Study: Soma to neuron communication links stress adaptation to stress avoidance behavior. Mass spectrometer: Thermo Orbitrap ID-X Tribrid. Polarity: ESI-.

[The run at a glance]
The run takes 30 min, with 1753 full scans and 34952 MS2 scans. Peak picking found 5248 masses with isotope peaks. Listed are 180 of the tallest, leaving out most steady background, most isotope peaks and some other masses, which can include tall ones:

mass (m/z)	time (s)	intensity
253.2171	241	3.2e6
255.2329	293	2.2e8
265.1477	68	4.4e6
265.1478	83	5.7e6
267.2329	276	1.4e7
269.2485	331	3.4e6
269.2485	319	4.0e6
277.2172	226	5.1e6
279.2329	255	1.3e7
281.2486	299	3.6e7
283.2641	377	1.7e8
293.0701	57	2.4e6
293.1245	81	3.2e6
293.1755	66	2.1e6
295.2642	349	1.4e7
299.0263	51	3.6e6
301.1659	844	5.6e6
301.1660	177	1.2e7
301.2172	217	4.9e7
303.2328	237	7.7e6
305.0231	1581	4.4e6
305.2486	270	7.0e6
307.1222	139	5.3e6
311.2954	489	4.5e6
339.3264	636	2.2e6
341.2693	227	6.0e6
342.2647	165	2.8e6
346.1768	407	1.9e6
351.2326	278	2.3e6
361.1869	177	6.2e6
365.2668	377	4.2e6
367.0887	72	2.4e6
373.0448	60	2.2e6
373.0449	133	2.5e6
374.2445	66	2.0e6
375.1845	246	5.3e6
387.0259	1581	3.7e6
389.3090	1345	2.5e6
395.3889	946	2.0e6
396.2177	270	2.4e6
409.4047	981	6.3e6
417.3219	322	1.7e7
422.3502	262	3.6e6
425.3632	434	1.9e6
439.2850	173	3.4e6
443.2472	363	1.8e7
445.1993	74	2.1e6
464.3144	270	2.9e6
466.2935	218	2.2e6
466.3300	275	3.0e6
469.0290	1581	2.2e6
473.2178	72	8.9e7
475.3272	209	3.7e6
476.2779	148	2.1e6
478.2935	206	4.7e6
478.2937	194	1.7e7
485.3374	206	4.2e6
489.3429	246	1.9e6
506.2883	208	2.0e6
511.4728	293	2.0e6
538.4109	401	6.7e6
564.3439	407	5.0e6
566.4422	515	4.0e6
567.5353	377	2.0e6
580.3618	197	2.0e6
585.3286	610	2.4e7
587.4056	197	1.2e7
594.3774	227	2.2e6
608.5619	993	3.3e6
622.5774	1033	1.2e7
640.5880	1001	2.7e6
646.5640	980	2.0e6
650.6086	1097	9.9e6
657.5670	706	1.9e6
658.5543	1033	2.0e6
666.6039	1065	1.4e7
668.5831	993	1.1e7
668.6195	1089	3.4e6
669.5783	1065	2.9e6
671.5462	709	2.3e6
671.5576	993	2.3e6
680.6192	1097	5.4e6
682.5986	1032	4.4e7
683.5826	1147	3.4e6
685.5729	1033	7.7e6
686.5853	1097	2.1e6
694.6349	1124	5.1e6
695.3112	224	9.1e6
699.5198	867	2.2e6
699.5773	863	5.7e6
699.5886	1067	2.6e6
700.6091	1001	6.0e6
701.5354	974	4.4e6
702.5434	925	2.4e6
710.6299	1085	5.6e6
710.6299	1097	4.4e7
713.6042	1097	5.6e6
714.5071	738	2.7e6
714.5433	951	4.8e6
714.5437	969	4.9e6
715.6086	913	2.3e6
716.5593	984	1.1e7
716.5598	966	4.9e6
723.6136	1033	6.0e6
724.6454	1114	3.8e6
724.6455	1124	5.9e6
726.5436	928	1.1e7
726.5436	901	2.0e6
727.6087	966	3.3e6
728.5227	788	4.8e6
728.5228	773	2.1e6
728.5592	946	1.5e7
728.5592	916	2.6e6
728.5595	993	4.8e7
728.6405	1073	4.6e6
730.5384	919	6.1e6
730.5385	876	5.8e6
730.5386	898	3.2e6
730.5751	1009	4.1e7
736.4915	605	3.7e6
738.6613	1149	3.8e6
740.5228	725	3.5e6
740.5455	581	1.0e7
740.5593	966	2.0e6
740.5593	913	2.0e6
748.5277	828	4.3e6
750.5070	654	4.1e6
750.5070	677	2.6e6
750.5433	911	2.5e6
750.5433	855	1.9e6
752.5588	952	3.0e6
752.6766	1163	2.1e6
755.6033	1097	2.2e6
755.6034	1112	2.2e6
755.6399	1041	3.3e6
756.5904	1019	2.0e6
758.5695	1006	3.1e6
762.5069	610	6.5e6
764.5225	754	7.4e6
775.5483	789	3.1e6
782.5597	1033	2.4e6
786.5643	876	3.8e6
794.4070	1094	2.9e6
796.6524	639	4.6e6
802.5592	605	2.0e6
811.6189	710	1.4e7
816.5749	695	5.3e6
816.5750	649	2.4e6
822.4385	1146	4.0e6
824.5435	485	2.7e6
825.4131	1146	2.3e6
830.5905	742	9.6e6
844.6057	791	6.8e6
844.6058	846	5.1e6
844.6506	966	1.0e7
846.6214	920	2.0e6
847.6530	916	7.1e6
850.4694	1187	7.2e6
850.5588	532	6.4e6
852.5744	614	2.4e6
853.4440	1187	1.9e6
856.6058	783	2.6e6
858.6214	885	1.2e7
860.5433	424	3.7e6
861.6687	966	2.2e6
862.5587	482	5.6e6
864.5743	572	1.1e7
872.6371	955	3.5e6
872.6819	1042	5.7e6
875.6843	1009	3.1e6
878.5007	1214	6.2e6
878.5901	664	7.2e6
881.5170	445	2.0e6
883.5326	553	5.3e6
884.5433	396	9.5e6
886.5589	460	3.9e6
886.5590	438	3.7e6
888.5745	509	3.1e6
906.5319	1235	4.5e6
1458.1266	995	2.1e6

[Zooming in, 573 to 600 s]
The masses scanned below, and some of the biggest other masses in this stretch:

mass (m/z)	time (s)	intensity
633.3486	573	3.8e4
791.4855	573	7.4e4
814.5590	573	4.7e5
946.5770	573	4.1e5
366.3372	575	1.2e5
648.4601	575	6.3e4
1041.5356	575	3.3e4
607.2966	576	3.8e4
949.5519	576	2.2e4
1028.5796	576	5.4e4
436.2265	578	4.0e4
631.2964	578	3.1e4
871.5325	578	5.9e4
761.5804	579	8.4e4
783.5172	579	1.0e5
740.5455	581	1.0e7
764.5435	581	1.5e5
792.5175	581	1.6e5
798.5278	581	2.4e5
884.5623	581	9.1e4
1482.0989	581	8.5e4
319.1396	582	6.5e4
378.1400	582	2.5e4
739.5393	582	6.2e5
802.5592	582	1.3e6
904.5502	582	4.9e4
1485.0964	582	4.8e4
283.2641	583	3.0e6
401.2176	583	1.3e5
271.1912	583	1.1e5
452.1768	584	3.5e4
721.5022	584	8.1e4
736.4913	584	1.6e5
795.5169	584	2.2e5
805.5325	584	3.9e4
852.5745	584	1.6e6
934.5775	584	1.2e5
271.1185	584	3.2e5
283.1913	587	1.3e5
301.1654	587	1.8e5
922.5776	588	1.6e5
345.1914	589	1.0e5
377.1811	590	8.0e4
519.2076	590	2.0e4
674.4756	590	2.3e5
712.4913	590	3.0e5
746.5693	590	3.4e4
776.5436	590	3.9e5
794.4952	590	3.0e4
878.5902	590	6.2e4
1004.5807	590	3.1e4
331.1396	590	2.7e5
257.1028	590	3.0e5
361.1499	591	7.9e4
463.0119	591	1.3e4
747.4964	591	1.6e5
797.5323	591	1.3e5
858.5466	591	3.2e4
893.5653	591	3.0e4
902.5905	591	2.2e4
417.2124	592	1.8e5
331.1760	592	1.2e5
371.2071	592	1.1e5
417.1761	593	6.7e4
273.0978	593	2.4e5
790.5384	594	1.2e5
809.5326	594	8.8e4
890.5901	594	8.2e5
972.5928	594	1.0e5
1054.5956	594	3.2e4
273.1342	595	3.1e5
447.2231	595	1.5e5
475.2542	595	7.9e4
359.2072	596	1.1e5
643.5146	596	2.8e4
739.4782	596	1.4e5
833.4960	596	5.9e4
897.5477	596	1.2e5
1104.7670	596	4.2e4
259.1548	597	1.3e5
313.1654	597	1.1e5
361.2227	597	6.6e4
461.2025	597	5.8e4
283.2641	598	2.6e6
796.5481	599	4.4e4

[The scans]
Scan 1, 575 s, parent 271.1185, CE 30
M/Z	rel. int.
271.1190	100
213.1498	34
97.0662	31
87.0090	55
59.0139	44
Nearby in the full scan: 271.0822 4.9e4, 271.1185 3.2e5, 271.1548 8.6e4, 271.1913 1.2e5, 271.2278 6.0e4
Composition C13H19O6-; not identified further. Estimated probability 0.97.
Peaks:
- 271.1190 C13H19O6- precursor
- 97.0662 C6H9O-
- 87.0090 C3H3O3-
- 59.0139 C2H3O2-

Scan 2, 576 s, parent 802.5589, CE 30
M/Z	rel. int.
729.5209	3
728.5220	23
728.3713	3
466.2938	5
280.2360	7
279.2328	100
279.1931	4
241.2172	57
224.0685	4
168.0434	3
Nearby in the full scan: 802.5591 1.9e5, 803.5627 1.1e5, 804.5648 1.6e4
phosphatidylcholine; PC 15:0_18:2; C41H78NO8P; [M+CH3COO]-.
Peaks:
- 728.5220 C40H75NO8P- loss of C3H6O2
- 466.2938 C22H45NO7P-
- 279.2328 C18H31O2-
- 241.2172 C15H29O2-

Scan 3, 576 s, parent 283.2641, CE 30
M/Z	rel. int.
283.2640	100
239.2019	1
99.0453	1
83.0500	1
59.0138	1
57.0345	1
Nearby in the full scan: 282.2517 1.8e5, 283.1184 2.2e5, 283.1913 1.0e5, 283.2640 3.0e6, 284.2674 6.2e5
Composition C18H35O2-; not identified further. Estimated probability 1.00. Class: Fatty Acyls. May be an in-source fragment.
Peaks:
- 283.2640 C18H35O2- precursor
- 239.2019 C15H27O2- loss of C3H8
- 99.0453 C5H7O2-
- 83.0500 C5H7O-
- 59.0138 C2H3O2-
- 57.0345 C3H5O-

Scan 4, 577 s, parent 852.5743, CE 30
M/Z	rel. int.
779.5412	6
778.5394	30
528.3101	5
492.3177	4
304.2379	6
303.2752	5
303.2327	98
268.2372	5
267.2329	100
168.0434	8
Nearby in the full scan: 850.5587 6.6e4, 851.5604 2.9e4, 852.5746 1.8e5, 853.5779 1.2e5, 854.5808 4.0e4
phosphatidylcholine; PC 17:1_20:4; C45H80NO8P; [M+CH3COO]-. Double-bond positions are not determined.
Peaks:
- 778.5394 C44H77NO8P- loss of C3H6O2
- 528.3101 C27H47NO7P-
- 303.2327 C20H31O2-
- 267.2329 C17H31O2-
- 168.0434 C4H11NO4P-

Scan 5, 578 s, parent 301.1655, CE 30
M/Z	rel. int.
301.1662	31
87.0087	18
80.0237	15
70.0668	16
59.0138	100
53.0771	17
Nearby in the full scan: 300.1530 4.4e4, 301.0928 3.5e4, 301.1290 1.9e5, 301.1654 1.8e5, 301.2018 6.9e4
Composition C15H25O6-; not identified further. Estimated probability 0.97.
Peaks:
- 301.1662 C15H25O6- precursor
- 87.0087 C3H3O3-
- 59.0138 C2H3O2-

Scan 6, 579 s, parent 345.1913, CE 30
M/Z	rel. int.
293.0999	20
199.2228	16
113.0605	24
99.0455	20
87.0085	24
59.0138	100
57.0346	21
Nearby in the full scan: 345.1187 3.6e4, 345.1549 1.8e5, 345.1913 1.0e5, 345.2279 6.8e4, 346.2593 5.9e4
Composition C17H29O7-; not identified further. Estimated probability 0.98.
Peaks:
- 113.0605 C6H9O2-
- 99.0455 C5H7O2-
- 87.0085 C3H3O3-
- 59.0138 C2H3O2-
- 57.0346 C3H5O-

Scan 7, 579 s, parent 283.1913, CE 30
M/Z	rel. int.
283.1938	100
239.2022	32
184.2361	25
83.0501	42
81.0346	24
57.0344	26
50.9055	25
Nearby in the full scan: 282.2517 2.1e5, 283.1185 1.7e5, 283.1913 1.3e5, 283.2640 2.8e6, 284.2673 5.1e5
Composition C16H27O4-; not identified further. Estimated probability 1.00.
Peaks:
- 283.1938 C16H27O4- precursor
- 239.2022 C15H27O2- loss of CO2
- 83.0501 C5H7O-
- 81.0346 C5H5O-
- 57.0344 C3H5O-

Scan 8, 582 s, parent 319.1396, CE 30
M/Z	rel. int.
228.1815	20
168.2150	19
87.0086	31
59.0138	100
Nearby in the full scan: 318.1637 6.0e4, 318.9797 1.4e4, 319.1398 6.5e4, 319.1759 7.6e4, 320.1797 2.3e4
Composition C14H23O8-; not identified further. Estimated probability 0.93.
Peaks:
- 87.0086 C3H3O3-
- 59.0138 C2H3O2-

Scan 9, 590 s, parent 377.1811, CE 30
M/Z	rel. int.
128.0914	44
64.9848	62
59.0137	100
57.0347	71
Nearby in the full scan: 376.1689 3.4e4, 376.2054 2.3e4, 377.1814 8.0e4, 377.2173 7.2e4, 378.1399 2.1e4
Composition C17H29O9-; not identified further. Estimated probability 0.94.
Peaks:
- 59.0137 C2H3O2-
- 57.0347 C3H5O-

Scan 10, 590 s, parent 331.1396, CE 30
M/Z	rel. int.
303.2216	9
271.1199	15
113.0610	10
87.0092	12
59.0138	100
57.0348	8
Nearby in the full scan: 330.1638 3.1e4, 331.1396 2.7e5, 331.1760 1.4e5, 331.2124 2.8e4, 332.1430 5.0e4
Composition C15H23O8-; not identified further. Estimated probability 0.99.
Peaks:
- 113.0610 C6H9O2-
- 87.0092 C3H3O3-
- 59.0138 C2H3O2-
- 57.0348 C3H5O-

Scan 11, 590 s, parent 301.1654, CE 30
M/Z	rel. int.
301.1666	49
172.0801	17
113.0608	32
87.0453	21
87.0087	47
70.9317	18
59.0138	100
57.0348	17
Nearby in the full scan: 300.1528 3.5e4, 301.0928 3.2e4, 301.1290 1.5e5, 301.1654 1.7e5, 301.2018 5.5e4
Composition C15H25O6-; not identified further. Estimated probability 1.00.
Peaks:
- 301.1666 C15H25O6- precursor
- 113.0608 C6H9O2-
- 87.0453 C4H7O2-
- 87.0087 C3H3O3-
- 59.0138 C2H3O2-
- 57.0348 C3H5O-

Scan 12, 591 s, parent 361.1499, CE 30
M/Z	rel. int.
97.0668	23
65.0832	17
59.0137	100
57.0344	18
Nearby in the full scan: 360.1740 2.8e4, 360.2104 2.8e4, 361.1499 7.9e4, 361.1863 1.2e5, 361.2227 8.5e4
Composition C16H25O9-; not identified further. Estimated probability 0.93.
Peaks:
- 97.0668 C6H9O-
- 59.0137 C2H3O2-
- 57.0344 C3H5O-

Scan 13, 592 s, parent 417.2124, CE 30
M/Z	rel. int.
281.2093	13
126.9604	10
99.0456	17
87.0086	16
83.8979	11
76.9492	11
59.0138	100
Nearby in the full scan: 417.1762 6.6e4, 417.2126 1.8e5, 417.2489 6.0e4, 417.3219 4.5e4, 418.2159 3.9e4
Composition C20H33O9-; not identified further. Estimated probability 0.92.
Peaks:
- 99.0456 C5H7O2-
- 87.0086 C3H3O3-
- 59.0138 C2H3O2-

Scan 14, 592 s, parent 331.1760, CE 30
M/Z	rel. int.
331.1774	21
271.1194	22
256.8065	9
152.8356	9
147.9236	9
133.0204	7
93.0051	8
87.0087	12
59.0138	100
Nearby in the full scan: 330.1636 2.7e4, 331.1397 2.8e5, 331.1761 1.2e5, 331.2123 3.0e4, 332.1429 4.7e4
Composition C16H27O7-; not identified further. Estimated probability 0.98.
Peaks:
- 331.1774 C16H27O7- precursor
- 271.1194 C13H19O6- loss of C3H8O
- 87.0087 C3H3O3-
- 59.0138 C2H3O2-

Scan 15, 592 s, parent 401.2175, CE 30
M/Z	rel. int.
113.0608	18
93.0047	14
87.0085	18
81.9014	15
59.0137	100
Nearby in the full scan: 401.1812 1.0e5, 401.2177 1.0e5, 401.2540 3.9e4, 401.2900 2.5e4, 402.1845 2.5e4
Composition C20H33O8-; not identified further. Estimated probability 1.00.
Peaks:
- 113.0608 C6H9O2-
- 87.0085 C3H3O3-
- 59.0137 C2H3O2-

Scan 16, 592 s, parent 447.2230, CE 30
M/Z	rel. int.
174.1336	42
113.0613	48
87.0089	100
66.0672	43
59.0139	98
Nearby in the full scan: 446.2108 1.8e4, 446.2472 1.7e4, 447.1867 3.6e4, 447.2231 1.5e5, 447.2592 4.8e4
Composition C21H35O10-; not identified further. Estimated probability 0.93.
Peaks:
- 113.0613 C6H9O2-
- 87.0089 C3H3O3-
- 59.0139 C2H3O2-

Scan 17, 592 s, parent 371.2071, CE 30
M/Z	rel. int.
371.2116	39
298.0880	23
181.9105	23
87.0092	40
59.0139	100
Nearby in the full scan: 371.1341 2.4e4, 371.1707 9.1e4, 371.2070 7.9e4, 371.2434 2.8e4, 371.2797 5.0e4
Composition C19H31O7-; not identified further. Estimated probability 0.96.
Peaks:
- 371.2116 C19H31O7- precursor
- 87.0092 C3H3O3-
- 59.0139 C2H3O2-

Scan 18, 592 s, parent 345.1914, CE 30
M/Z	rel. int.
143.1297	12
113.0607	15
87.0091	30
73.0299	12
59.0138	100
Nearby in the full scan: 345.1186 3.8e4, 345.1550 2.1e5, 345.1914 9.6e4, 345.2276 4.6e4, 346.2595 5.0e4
Composition C17H29O7-; not identified further. Estimated probability 0.91.
Peaks:
- 113.0607 C6H9O2-
- 87.0091 C3H3O3-
- 73.0299 C3H5O2-
- 59.0138 C2H3O2-

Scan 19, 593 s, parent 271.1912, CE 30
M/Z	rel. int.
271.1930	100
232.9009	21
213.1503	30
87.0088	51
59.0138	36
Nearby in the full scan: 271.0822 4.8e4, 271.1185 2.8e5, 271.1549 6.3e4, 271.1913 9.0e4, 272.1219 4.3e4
Composition C15H27O4-; not identified further. Estimated probability 0.99.
Peaks:
- 271.1930 C15H27O4- precursor
- 213.1503 C12H21O3- loss of C3H6O
- 87.0088 C3H3O3-
- 59.0138 C2H3O2-

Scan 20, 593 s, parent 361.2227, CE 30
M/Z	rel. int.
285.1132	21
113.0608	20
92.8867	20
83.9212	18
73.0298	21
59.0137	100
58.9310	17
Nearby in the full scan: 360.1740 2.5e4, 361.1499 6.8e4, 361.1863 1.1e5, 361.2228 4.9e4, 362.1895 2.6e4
Composition C18H33O7-; not identified further. Estimated probability 0.99.
Peaks:
- 113.0608 C6H9O2-
- 73.0298 C3H5O2-
- 59.0137 C2H3O2-

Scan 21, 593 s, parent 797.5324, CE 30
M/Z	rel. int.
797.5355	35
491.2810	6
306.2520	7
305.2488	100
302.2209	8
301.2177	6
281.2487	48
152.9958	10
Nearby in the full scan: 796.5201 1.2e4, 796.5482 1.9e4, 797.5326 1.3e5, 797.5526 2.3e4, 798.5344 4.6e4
The fragments point to phosphatidylglycerol (or its isomer BMP): PG 18:1_20:3, C44H79O10P, [M-H]-.
Peaks:
- 797.5355 C44H78O10P- precursor
- 305.2488 C20H33O2-
- 301.2177 C20H29O2-
- 281.2487 C18H33O2-
- 152.9958 C3H6O5P-

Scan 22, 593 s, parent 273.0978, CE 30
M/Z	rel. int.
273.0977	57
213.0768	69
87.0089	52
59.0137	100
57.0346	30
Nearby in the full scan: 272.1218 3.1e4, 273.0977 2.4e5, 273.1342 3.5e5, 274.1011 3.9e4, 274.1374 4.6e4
Composition C12H17O7-; not identified further. Estimated probability 0.99.
Peaks:
- 273.0977 C12H17O7- precursor
- 213.0768 C10H13O5- loss of C2H4O2
- 87.0089 C3H3O3-
- 59.0137 C2H3O2-
- 57.0346 C3H5O-

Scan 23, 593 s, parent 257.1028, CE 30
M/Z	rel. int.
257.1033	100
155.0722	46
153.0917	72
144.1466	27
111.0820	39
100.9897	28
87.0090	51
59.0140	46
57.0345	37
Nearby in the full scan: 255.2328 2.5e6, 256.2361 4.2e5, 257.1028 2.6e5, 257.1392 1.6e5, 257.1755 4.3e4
Composition C12H17O6-; not identified further. Estimated probability 0.99.
Peaks:
- 257.1033 C12H17O6- precursor
- 155.0722 C8H11O3-
- 153.0917 C9H13O2-
- 111.0820 C7H11O-
- 87.0090 C3H3O3-
- 59.0140 C2H3O2-
- 57.0345 C3H5O-

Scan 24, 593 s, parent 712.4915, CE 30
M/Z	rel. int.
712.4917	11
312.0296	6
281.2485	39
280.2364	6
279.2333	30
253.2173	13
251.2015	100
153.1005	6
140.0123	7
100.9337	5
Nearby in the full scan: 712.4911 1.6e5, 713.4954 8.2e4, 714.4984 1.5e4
PE 16:2_18:1, C39H72NO8P, [M-H]-; phosphatidylethanolamine by its class-specific fragments.
Peaks:
- 712.4917 C39H71NO8P- precursor
- 281.2485 C18H33O2-
- 279.2333 C18H31O2-
- 253.2173 C16H29O2-
- 251.2015 C16H27O2-
- 140.0123 C2H7NO4P-

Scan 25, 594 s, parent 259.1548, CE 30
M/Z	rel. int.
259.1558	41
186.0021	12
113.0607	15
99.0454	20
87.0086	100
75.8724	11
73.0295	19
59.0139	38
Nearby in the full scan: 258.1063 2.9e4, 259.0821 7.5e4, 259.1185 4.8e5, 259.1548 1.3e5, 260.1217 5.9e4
Composition C13H23O5-; not identified further. Estimated probability 1.00.
Peaks:
- 259.1558 C13H23O5- precursor
- 113.0607 C6H9O2-
- 99.0454 C5H7O2-
- 87.0086 C3H3O3-
- 73.0295 C3H5O2-
- 59.0139 C2H3O2-

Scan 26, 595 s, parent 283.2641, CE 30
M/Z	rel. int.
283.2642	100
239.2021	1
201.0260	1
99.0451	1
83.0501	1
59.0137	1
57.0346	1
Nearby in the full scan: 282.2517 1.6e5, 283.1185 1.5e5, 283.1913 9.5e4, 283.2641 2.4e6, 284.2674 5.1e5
Composition C18H35O2-; not identified further. May be an in-source fragment. Estimated probability 1.00.
Peaks:
- 283.2642 C18H35O2- precursor
- 239.2021 C15H27O2- loss of C3H8
- 99.0451 C5H7O2-
- 83.0501 C5H7O-
- 59.0137 C2H3O2-
- 57.0346 C3H5O-

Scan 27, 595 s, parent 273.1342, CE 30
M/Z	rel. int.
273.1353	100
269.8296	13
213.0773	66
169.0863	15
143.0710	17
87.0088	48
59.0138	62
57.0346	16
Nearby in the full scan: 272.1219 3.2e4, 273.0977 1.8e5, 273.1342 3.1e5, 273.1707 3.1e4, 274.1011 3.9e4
Composition C13H21O6-; not identified further. Estimated probability 1.00.
Peaks:
- 273.1353 C13H21O6- precursor
- 213.0773 C10H13O5- loss of C3H8O
- 169.0863 C9H13O3-
- 143.0710 C7H11O3-
- 87.0088 C3H3O3-
- 59.0138 C2H3O2-
- 57.0346 C3H5O-

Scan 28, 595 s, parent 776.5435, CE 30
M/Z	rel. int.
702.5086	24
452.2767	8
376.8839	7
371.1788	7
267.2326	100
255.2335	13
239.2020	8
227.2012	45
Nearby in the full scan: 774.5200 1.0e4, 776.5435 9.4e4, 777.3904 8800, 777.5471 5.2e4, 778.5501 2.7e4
Fragments are those of a phosphatidylcholine. Mass fits PC 14:0_17:1, C39H76NO8P, as [M+CH3COO]-.
Peaks:
- 702.5086 C38H73NO8P- loss of C3H6O2
- 371.1788 C22H28O3P-
- 267.2326 C17H31O2-
- 255.2335 C16H31O2-
- 239.2020 C15H27O2-
- 227.2012 C14H27O2-

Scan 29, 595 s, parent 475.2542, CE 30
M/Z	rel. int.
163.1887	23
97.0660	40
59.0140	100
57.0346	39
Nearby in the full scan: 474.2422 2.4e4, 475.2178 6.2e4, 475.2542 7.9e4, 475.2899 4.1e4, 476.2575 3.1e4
Composition C23H39O10-; not identified further. Estimated probability 0.94.
Peaks:
- 97.0660 C6H9O-
- 59.0140 C2H3O2-
- 57.0346 C3H5O-

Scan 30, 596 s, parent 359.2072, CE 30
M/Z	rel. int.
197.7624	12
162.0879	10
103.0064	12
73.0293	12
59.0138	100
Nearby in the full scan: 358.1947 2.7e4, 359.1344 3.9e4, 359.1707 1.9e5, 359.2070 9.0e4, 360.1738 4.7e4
Composition C18H31O7-; not identified further. Estimated probability 0.90.
Peaks:
- 73.0293 C3H5O2-
- 59.0138 C2H3O2-

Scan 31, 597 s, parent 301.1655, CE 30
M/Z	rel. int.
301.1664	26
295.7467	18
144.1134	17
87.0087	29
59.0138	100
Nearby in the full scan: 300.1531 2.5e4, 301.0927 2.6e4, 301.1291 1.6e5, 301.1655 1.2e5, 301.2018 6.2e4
Composition C15H25O6-; not identified further. Estimated probability 0.96.
Peaks:
- 301.1664 C15H25O6- precursor
- 87.0087 C3H3O3-
- 59.0138 C2H3O2-

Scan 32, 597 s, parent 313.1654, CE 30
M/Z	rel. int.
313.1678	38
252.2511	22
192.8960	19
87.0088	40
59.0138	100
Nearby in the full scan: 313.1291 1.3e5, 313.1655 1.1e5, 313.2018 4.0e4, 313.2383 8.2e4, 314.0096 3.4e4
Composition C16H25O6-; not identified further. Estimated probability 0.90.
Peaks:
- 313.1678 C16H25O6- precursor
- 87.0088 C3H3O3-
- 59.0138 C2H3O2-

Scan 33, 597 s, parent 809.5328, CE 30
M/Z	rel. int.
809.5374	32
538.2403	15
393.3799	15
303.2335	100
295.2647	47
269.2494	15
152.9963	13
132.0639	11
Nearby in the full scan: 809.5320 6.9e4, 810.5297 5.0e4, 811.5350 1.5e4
Fragments are those of a phosphatidylglycerol (or its isomer BMP). Mass fits PG 19:1_20:4, C45H79O10P, as [M-H]-. Chain lengths come from the fragments; sn-positions and double-bond positions are open.
Peaks:
- 809.5374 C45H78O10P- precursor
- 303.2335 C20H31O2-
- 295.2647 C19H35O2-
- 269.2494 C17H33O2-
- 152.9963 C3H6O5P-

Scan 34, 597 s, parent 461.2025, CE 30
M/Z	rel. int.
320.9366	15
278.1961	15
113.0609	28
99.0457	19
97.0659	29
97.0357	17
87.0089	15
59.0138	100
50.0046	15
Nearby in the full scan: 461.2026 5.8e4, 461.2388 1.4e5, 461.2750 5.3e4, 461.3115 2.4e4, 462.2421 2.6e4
Composition C21H33O11-; not identified further. Estimated probability 0.99.
Peaks:
- 113.0609 C6H9O2-
- 99.0457 C5H7O2-
- 97.0659 C6H9O-
- 87.0089 C3H3O3-
- 59.0138 C2H3O2-

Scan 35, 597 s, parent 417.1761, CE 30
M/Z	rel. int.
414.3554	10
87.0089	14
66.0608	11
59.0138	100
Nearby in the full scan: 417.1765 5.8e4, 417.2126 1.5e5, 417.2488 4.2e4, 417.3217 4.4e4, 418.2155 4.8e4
Composition C19H29O10-; not identified further. Estimated probability 0.92.
Peaks:
- 87.0089 C3H3O3-
- 59.0138 C2H3O2-

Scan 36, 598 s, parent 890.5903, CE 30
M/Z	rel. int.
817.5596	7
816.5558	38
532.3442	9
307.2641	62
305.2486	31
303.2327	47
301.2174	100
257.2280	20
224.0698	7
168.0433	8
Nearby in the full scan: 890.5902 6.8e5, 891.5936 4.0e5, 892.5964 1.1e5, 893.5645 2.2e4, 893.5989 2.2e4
PC 40:7, C48H82NO8P, [M+CH3COO]-; phosphatidylcholine by its class-specific fragments.
Peaks:
- 816.5558 C47H79NO8P- loss of C3H6O2
- 307.2641 C20H35O2-
- 305.2486 C20H33O2-
- 303.2327 C20H31O2-
- 301.2174 C20H29O2-
- 257.2280 C19H29-
- 224.0698 C7H15NO5P-
- 168.0433 C4H11NO4P-

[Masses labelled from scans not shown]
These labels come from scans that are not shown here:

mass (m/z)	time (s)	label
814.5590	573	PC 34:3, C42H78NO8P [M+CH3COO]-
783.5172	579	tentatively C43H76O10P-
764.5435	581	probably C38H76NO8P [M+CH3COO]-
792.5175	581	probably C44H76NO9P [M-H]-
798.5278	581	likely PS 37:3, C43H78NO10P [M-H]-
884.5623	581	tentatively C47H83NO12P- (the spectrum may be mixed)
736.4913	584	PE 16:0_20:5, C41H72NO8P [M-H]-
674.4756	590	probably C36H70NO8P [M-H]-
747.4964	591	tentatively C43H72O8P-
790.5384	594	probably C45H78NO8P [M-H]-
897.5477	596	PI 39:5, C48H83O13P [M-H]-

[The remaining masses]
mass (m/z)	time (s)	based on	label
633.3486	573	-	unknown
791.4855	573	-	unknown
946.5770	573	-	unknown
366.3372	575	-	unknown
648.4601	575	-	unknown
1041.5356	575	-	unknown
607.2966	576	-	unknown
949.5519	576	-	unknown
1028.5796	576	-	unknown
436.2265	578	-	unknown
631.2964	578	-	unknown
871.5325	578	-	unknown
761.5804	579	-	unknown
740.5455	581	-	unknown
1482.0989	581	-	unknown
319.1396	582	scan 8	C14H23O8-
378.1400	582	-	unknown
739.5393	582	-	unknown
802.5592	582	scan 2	PC 15:0_18:2, C41H78NO8P [M+CH3COO]-
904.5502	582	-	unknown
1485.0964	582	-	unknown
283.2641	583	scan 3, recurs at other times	C18H35O2- (perhaps background, or a peak's tail)
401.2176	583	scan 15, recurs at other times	C20H33O8- (perhaps background, or a peak's tail)
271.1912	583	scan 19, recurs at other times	C15H27O4- (perhaps background, or a peak's tail)
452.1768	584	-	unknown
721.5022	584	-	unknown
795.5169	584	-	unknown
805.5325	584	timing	probably [M+NO3]- of the molecule that gives 802.5592 (PC 15:0_18:2)
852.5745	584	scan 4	PC 17:1_20:4, C45H80NO8P [M+CH3COO]-
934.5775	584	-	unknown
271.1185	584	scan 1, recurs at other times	C13H19O6- (perhaps background, or a peak's tail)
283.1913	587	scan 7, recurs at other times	C16H27O4- (perhaps background, or a peak's tail)
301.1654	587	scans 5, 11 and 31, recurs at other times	C15H25O6- (perhaps background, or a peak's tail)
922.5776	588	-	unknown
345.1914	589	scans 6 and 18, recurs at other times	C17H29O7- (perhaps background, or a peak's tail)
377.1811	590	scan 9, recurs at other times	C17H29O9- (perhaps background, or a peak's tail)
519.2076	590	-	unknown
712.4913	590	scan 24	PE 16:2_18:1, C39H72NO8P [M-H]-
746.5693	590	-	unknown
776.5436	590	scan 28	PC 14:0_17:1, C39H76NO8P [M+CH3COO]-
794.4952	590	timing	probably [M-H+CH3COONa]- of the molecule that gives 712.4913 (PE 16:2_18:1)
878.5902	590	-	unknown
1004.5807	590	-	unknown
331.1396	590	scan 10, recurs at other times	C15H23O8- (perhaps background, or a peak's tail)
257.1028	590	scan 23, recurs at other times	C12H17O6- (perhaps background, or a peak's tail)
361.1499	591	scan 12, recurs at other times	C16H25O9- (perhaps background, or a peak's tail)
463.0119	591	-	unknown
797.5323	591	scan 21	PG 18:1_20:3 or its isomer BMP, C44H79O10P [M-H]-
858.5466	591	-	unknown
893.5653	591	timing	probably [M+NO3]- of the molecule that gives 890.5901 (PC 40:7)
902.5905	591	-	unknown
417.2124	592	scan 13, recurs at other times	C20H33O9- (perhaps background, or a peak's tail)
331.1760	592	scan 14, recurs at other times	C16H27O7- (perhaps background, or a peak's tail)
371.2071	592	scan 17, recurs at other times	C19H31O7- (perhaps background, or a peak's tail)
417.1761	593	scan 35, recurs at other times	C19H29O10- (perhaps background, or a peak's tail)
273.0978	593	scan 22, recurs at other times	C12H17O7- (perhaps background, or a peak's tail)
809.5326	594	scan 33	PG 19:1_20:4 or its isomer BMP, C45H79O10P [M-H]-
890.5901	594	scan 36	PC 40:7, C48H82NO8P [M+CH3COO]-
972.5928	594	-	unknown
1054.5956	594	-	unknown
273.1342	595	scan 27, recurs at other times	C13H21O6- (perhaps background, or a peak's tail)
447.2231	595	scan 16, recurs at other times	C21H35O10- (perhaps background, or a peak's tail)
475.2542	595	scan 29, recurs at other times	C23H39O10- (perhaps background, or a peak's tail)
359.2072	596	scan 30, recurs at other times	C18H31O7- (perhaps background, or a peak's tail)
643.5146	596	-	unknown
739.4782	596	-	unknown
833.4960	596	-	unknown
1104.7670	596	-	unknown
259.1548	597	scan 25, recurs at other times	C13H23O5- (perhaps background, or a peak's tail)
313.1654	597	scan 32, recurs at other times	C16H25O6- (perhaps background, or a peak's tail)
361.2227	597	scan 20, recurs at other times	C18H33O7- (perhaps background, or a peak's tail)
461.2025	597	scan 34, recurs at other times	C21H33O11- (perhaps background, or a peak's tail)
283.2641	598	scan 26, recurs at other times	C18H35O2- (perhaps background, or a peak's tail)
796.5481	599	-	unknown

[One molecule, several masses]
- At 582 s, 2 masses probably come from one molecule, PC 15:0_18:2 (C41H78NO8P): 802.5592 [M+CH3COO]- and 805.5325 [M+NO3]-.
- At 590 s, 2 masses probably come from one molecule, PE 16:2_18:1 (C39H72NO8P): 712.4913 [M-H]- and 794.4952 [M-H+CH3COONa]-.
- At 594 s, 2 masses probably come from one molecule, PC 40:7 (C48H82NO8P): 890.5901 [M+CH3COO]- and 893.5653 [M+NO3]-.